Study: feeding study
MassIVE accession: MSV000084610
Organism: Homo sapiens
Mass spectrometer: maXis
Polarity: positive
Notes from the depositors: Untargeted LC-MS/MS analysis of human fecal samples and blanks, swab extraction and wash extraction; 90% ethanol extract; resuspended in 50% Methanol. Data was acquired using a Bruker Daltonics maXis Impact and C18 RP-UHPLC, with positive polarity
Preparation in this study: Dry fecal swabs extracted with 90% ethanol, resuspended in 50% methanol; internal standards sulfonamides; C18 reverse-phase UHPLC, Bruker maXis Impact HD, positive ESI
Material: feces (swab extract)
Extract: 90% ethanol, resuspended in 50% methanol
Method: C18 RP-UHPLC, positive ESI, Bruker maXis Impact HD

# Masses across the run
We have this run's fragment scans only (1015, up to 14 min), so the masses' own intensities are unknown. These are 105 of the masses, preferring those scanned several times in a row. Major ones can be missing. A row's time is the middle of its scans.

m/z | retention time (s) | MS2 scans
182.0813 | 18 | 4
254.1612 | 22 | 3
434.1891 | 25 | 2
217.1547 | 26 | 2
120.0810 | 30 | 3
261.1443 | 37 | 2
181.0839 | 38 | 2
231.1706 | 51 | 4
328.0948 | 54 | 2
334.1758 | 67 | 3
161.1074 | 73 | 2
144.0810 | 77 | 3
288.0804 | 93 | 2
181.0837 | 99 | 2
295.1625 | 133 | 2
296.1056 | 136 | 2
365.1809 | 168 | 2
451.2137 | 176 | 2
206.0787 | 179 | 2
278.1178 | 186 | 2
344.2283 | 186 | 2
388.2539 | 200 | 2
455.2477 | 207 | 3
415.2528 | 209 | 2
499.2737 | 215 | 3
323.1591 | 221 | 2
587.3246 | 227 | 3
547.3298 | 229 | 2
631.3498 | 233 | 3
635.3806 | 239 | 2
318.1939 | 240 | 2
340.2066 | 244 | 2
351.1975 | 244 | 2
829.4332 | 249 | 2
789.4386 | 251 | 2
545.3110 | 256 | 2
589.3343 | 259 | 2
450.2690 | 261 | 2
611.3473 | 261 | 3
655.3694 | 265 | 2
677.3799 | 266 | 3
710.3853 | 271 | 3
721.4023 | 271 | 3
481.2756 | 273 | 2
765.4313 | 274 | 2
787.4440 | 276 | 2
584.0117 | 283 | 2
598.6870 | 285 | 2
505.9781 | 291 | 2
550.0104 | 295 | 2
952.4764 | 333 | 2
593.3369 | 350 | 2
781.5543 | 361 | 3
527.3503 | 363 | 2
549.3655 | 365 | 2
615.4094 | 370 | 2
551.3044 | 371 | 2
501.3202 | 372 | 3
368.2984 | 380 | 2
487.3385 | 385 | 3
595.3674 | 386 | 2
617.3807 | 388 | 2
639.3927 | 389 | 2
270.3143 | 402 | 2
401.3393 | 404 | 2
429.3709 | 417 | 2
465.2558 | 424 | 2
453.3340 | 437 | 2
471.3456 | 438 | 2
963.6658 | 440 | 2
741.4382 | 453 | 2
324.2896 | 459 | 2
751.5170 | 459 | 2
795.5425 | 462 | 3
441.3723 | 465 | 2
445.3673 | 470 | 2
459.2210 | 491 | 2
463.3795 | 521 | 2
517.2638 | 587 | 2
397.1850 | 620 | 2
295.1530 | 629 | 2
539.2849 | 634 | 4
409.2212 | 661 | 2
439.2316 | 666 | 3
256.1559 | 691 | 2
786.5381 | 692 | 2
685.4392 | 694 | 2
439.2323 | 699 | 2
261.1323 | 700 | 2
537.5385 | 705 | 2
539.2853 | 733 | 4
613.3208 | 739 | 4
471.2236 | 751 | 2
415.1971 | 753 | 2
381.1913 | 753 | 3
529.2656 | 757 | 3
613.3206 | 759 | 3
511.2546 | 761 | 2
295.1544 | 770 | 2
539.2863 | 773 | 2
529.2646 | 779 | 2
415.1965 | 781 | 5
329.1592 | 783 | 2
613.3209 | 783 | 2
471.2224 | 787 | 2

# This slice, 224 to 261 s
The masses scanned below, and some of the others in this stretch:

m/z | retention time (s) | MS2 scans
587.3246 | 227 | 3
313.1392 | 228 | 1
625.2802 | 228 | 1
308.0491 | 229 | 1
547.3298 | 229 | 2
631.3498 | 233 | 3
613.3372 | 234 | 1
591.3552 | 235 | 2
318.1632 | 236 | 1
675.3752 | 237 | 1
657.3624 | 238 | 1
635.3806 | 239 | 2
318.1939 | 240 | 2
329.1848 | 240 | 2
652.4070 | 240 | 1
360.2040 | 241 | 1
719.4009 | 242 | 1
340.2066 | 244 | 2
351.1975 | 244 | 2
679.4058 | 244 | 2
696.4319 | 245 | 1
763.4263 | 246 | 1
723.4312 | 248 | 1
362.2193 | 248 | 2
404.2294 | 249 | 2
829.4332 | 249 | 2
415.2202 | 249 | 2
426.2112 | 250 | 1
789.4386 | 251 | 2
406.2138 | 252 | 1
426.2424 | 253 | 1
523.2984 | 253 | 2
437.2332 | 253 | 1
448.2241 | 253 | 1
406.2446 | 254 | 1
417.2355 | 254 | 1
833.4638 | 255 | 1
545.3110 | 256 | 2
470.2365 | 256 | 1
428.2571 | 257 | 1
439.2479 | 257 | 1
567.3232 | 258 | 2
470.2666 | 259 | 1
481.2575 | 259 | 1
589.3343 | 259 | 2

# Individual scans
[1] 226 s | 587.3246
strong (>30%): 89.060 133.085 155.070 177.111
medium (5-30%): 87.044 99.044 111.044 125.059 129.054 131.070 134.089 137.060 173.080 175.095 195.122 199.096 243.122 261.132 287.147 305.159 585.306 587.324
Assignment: Assigned ions: 155.070 C8H11O3+, 133.085 C6H13O3+, 89.060 C4H9O2+. C26H51O14+; most likely C26H50O14 as [M+H]+. No structure assigned.

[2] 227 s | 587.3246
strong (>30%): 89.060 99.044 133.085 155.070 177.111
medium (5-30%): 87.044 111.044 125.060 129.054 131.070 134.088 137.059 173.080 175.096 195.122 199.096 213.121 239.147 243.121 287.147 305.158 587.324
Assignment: Fragments: 155.070 C8H11O3+, 133.085 C6H13O3+, 89.060 C4H9O2+. C26H51O14+; most likely C26H50O14 as [M+H]+. No structure assigned.
Chance of each structure for C26H50O14 [M+H]+:
OCCOCCOCCOCCOCCOC1COC2C(OCCOCCOCCOCCOCCO)COC12 (in silico) 0.09
O=C(CCCCC(=O)OCCOCCOCCOCCOCCO)OCCOCCOCCOCCOCCO (in silico) 0.04
not listed 0.87

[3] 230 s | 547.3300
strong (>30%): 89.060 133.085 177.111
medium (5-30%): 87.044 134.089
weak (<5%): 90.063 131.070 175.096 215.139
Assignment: Assigned product ions: 177.111 C8H17O4+, 133.085 C6H13O3+, 89.060 C4H9O2+, 87.044 C4H7O2+. Likely dodecaethylene glycol, OCCOCCOCCOCCOCCOCCOCCOCCOCCOCCOCCOCCO (C24H50O13, [M+H]+). Likely class: Organooxygen compounds.
Chance of each structure for C24H50O13 [M+H]+:
dodecaethylene glycol, OCCOCCOCCOCCOCCOCCOCCOCCOCCOCCOCCOCCO 0.83
not listed 0.17

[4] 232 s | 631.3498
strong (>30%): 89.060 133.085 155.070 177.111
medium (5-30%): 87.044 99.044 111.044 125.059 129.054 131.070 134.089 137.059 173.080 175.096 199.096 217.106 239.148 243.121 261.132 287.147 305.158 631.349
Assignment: Assigned product ions: 177.111 C8H17O4+, 155.070 C8H11O3+, 133.085 C6H13O3+, 89.060 C4H9O2+. C28H55O15+; most likely C28H54O15 as [M+H]+. No structure assigned.
Chance of each structure for C28H54O15 [M+H]+:
OCCOCCOCCOCCOCCOCCOC1COC2C(OCCOCCOCCOCCOCCO)COC12 (in silico) 0.05
O=C(O)CCCCC(=O)OCCOCCOCCOCCOCCOCCOCCOCCOCCOCCOCCO 0.04
O=C(CCCCC(=O)OCCOCCOCCOCCOCCOCCO)OCCOCCOCCOCCOCCO (in silico) 0.03
not listed 0.88

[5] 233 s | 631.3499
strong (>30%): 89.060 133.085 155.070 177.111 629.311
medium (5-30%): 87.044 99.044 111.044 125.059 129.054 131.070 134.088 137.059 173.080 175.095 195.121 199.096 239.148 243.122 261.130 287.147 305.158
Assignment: Best ion formula, uncertain: C28H55O15+. A better scan would help confirm this.

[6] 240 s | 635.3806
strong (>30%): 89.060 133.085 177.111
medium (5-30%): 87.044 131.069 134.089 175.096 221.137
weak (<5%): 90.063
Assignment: Assigned ions: 177.111 C8H17O4+, 133.085 C6H13O3+, 89.060 C4H9O2+, 87.044 C4H7O2+. Likely HO-PEG14-OH, OCCOCCOCCOCCOCCOCCOCCOCCOCCOCCOCCOCCOCCOCCO (C28H58O15, [M+H]+). Likely class: Organooxygen compounds.
Chance of each structure for C28H58O15 [M+H]+:
HO-PEG14-OH, OCCOCCOCCOCCOCCOCCOCCOCCOCCOCCOCCOCCOCCOCCO 0.82
not listed 0.18

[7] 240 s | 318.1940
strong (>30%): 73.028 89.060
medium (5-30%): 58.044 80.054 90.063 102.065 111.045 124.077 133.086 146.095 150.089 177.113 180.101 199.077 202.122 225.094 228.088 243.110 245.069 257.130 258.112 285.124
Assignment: Fragments with one fitting formula: 89.060 C4H9O2+, 73.028 C3H5O2+.

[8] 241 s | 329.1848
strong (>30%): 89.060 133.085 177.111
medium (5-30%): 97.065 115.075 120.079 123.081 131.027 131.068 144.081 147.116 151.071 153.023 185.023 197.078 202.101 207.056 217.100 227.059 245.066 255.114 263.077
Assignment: Fragments with one fitting formula: 89.060 C4H9O2+.

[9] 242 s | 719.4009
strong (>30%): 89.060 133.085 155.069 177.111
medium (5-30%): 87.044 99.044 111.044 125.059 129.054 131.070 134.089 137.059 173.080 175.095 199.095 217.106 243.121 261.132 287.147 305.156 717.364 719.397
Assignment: Formula candidates: C39H59O12+ 0.14. Fragments with one fitting formula: 89.060 C4H9O2+, 87.044 C4H7O2+.

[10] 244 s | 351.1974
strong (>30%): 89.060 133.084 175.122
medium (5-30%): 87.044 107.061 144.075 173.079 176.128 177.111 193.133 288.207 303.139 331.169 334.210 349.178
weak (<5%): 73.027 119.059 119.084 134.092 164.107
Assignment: Fragments with one fitting formula: 144.075 C5H10N3O2+, 89.060 C4H9O2+, 87.044 C4H7O2+.

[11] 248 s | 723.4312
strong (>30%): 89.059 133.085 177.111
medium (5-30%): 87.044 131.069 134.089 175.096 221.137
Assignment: Peaks explained: 133.085 C6H13O3+, 89.059 C4H9O2+. Tentatively HO-PEG16-OH, OCCOCCOCCOCCOCCOCCOCCOCCOCCOCCOCCOCCOCCOCCOCCOCCO (C32H66O17, [M+H]+). Likely class: Organooxygen compounds.
Chance of each structure for C32H66O17 [M+H]+:
HO-PEG16-OH, OCCOCCOCCOCCOCCOCCOCCOCCOCCOCCOCCOCCOCCOCCOCCOCCO 0.69
not listed 0.31

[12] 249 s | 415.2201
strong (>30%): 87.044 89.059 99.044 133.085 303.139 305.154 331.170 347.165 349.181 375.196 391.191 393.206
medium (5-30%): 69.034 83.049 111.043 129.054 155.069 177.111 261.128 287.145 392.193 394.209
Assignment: Fragments with one fitting formula: 89.059 C4H9O2+, 87.044 C4H7O2+.

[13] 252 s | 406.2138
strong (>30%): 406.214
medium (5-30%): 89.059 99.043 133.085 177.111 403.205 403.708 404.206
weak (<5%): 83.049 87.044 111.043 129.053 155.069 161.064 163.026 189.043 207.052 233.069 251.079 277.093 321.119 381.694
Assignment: Fragments with one fitting formula: 89.059 C4H9O2+, 87.044 C4H7O2+.

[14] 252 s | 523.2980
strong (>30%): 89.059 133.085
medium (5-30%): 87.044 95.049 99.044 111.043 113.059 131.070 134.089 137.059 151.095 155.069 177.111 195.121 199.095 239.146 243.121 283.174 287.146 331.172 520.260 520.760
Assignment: Fragments with one fitting formula: 89.059 C4H9O2+, 87.044 C4H7O2+.

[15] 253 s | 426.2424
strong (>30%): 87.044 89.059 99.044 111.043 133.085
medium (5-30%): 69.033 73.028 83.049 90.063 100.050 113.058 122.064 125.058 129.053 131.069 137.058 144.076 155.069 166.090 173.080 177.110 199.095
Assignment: Fragments with one fitting formula: 89.059 C4H9O2+, 87.044 C4H7O2+, 73.028 C3H5O2+.

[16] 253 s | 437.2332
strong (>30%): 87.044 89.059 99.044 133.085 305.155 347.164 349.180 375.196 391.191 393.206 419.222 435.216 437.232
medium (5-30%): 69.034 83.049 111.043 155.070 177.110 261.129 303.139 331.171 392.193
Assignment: Formula candidates: C24H37O5S+ 0.16. Precursor loses H2O to 419.222, C2H6O to 391.191. Fragments with one fitting formula: 89.059 C4H9O2+, 87.044 C4H7O2+.

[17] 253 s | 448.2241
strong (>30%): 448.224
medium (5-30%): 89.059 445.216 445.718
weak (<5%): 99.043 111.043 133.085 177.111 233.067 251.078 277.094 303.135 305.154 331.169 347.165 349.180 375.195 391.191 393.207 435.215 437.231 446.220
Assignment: Fragments with one fitting formula: 89.059 C4H9O2+.

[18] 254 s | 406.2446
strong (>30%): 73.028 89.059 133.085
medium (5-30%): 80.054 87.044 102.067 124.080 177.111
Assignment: Fragments with one fitting formula: 89.059 C4H9O2+, 87.044 C4H7O2+, 73.028 C3H5O2+.

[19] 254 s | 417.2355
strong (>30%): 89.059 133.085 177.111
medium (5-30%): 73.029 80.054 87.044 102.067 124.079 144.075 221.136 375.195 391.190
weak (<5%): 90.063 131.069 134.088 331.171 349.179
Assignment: Probably not a sample metabolite as such: magnesium adduct ion, MgC13H37N4O9+.

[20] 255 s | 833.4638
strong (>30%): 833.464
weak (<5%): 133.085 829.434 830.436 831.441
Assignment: Best ion formula, uncertain: C36H74NaO19+. Another ion of the same compound would help confirm this.

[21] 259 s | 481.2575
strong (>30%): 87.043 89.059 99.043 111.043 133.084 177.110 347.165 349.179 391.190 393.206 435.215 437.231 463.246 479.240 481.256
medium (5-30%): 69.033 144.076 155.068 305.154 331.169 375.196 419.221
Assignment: Precursor loses H2O to 463.246, C2H6O to 435.215. Fragments with one fitting formula: 89.059 C4H9O2+, 87.043 C4H7O2+.

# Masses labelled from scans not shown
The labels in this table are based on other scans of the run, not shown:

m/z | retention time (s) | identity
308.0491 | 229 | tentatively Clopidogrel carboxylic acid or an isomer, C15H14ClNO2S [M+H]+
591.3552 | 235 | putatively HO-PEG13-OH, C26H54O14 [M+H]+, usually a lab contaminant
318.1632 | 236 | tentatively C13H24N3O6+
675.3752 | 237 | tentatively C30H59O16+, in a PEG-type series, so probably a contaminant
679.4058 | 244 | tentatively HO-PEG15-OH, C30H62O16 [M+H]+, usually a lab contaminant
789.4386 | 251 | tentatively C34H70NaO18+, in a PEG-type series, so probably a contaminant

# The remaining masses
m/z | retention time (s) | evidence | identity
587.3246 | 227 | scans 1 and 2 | probably C26H50O14 [M+H]+, in a PEG-type series, so probably a contaminant
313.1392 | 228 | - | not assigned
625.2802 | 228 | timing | probably [M+K]+ of the molecule that gives 587.3246 (C26H50O14), in a PEG-type series, so probably a contaminant
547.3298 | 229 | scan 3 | likely dodecaethylene glycol, C24H50O13 [M+H]+, usually a lab contaminant
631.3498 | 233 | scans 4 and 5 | probably C28H54O15 [M+H]+, in a PEG-type series, so probably a contaminant
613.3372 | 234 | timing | probably [M+Na]+ of the molecule that gives 591.3552 (putatively HO-PEG13-OH), usually a lab contaminant
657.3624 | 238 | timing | probably [M+Na]+ of the molecule that gives 635.3806 (likely HO-PEG14-OH), usually a lab contaminant
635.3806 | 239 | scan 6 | likely HO-PEG14-OH, C28H58O15 [M+H]+, usually a lab contaminant
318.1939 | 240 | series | probably a PEG-type polymer or detergent, in a series with steps of C2H4O
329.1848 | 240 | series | probably a PEG-type polymer or detergent, in a series with steps of C2H4O
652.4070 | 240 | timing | probably [M+NH4]+ of the molecule that gives 635.3806 (likely HO-PEG14-OH), usually a lab contaminant
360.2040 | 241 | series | probably a PEG-type polymer or detergent, in a series with steps of C2H4O
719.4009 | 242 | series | probably a PEG-type polymer or detergent, in a series with steps of C2H4O
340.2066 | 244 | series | probably a PEG-type polymer or detergent, in a series with steps of C2H4O
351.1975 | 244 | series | probably a PEG-type polymer or detergent, in a series with steps of C2H4O
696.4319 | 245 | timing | probably [M+NH4]+ of the molecule that gives 679.4058 (tentatively HO-PEG15-OH), usually a lab contaminant
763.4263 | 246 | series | probably a PEG-type polymer or detergent, in a series with steps of C2H4O
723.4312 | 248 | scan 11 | tentatively HO-PEG16-OH, C32H66O17 [M+H]+, usually a lab contaminant
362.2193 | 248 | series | probably a PEG-type polymer or detergent, in a series with steps of C2H4O
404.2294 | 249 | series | probably a PEG-type polymer or detergent, in a series with steps of C2H4O
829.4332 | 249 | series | probably a PEG-type polymer or detergent, in a series with steps of C2H4O
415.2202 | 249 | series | probably a PEG-type polymer or detergent, in a series with steps of C2H4O
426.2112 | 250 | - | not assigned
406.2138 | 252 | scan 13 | not assigned
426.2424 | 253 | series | probably a PEG-type polymer or detergent, in a series with steps of C2H4O
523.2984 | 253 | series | probably a PEG-type polymer or detergent, in a series with steps of C2H4O
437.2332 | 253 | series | probably a PEG-type polymer or detergent, in a series with steps of C2H4O
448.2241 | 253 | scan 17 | not assigned
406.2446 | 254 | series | probably a PEG-type polymer or detergent, in a series with steps of C2H4O
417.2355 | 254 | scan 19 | probably a magnesium adduct ion, in a PEG-type series, so probably a contaminant
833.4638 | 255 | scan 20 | tentatively C36H74NaO19+, in a PEG-type series, so probably a contaminant
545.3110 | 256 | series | probably a PEG-type polymer or detergent, in a series with steps of C2H4O
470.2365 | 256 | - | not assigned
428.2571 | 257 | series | probably a PEG-type polymer or detergent, in a series with steps of C2H4O
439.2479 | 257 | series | probably a PEG-type polymer or detergent, in a series with steps of C2H4O
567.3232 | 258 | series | probably a PEG-type polymer or detergent, in a series with steps of C2H4O
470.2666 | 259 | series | probably a PEG-type polymer or detergent, in a series with steps of C2H4O
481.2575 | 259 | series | probably a PEG-type polymer or detergent, in a series with steps of C2H4O
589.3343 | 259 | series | probably a PEG-type polymer or detergent, in a series with steps of C2H4O

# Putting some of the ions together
- At 227 s, 2 masses probably come from one molecule, C26H50O14, in a PEG-type series, so probably a contaminant: 587.3246 [M+H]+ and 625.2802 [M+K]+.
- At 235 s, 2 masses probably come from one molecule, putatively HO-PEG13-OH (C26H54O14), usually a lab contaminant: 591.3552 [M+H]+ and 613.3372 [M+Na]+.
- At 239 s, 3 masses probably come from one molecule, likely HO-PEG14-OH (C28H58O15), usually a lab contaminant: 635.3806 [M+H]+, 657.3624 [M+Na]+ and 652.4070 [M+NH4]+.
- At 244 s, 2 masses probably come from one molecule, tentatively HO-PEG15-OH (C30H62O16), usually a lab contaminant: 679.4058 [M+H]+ and 696.4319 [M+NH4]+.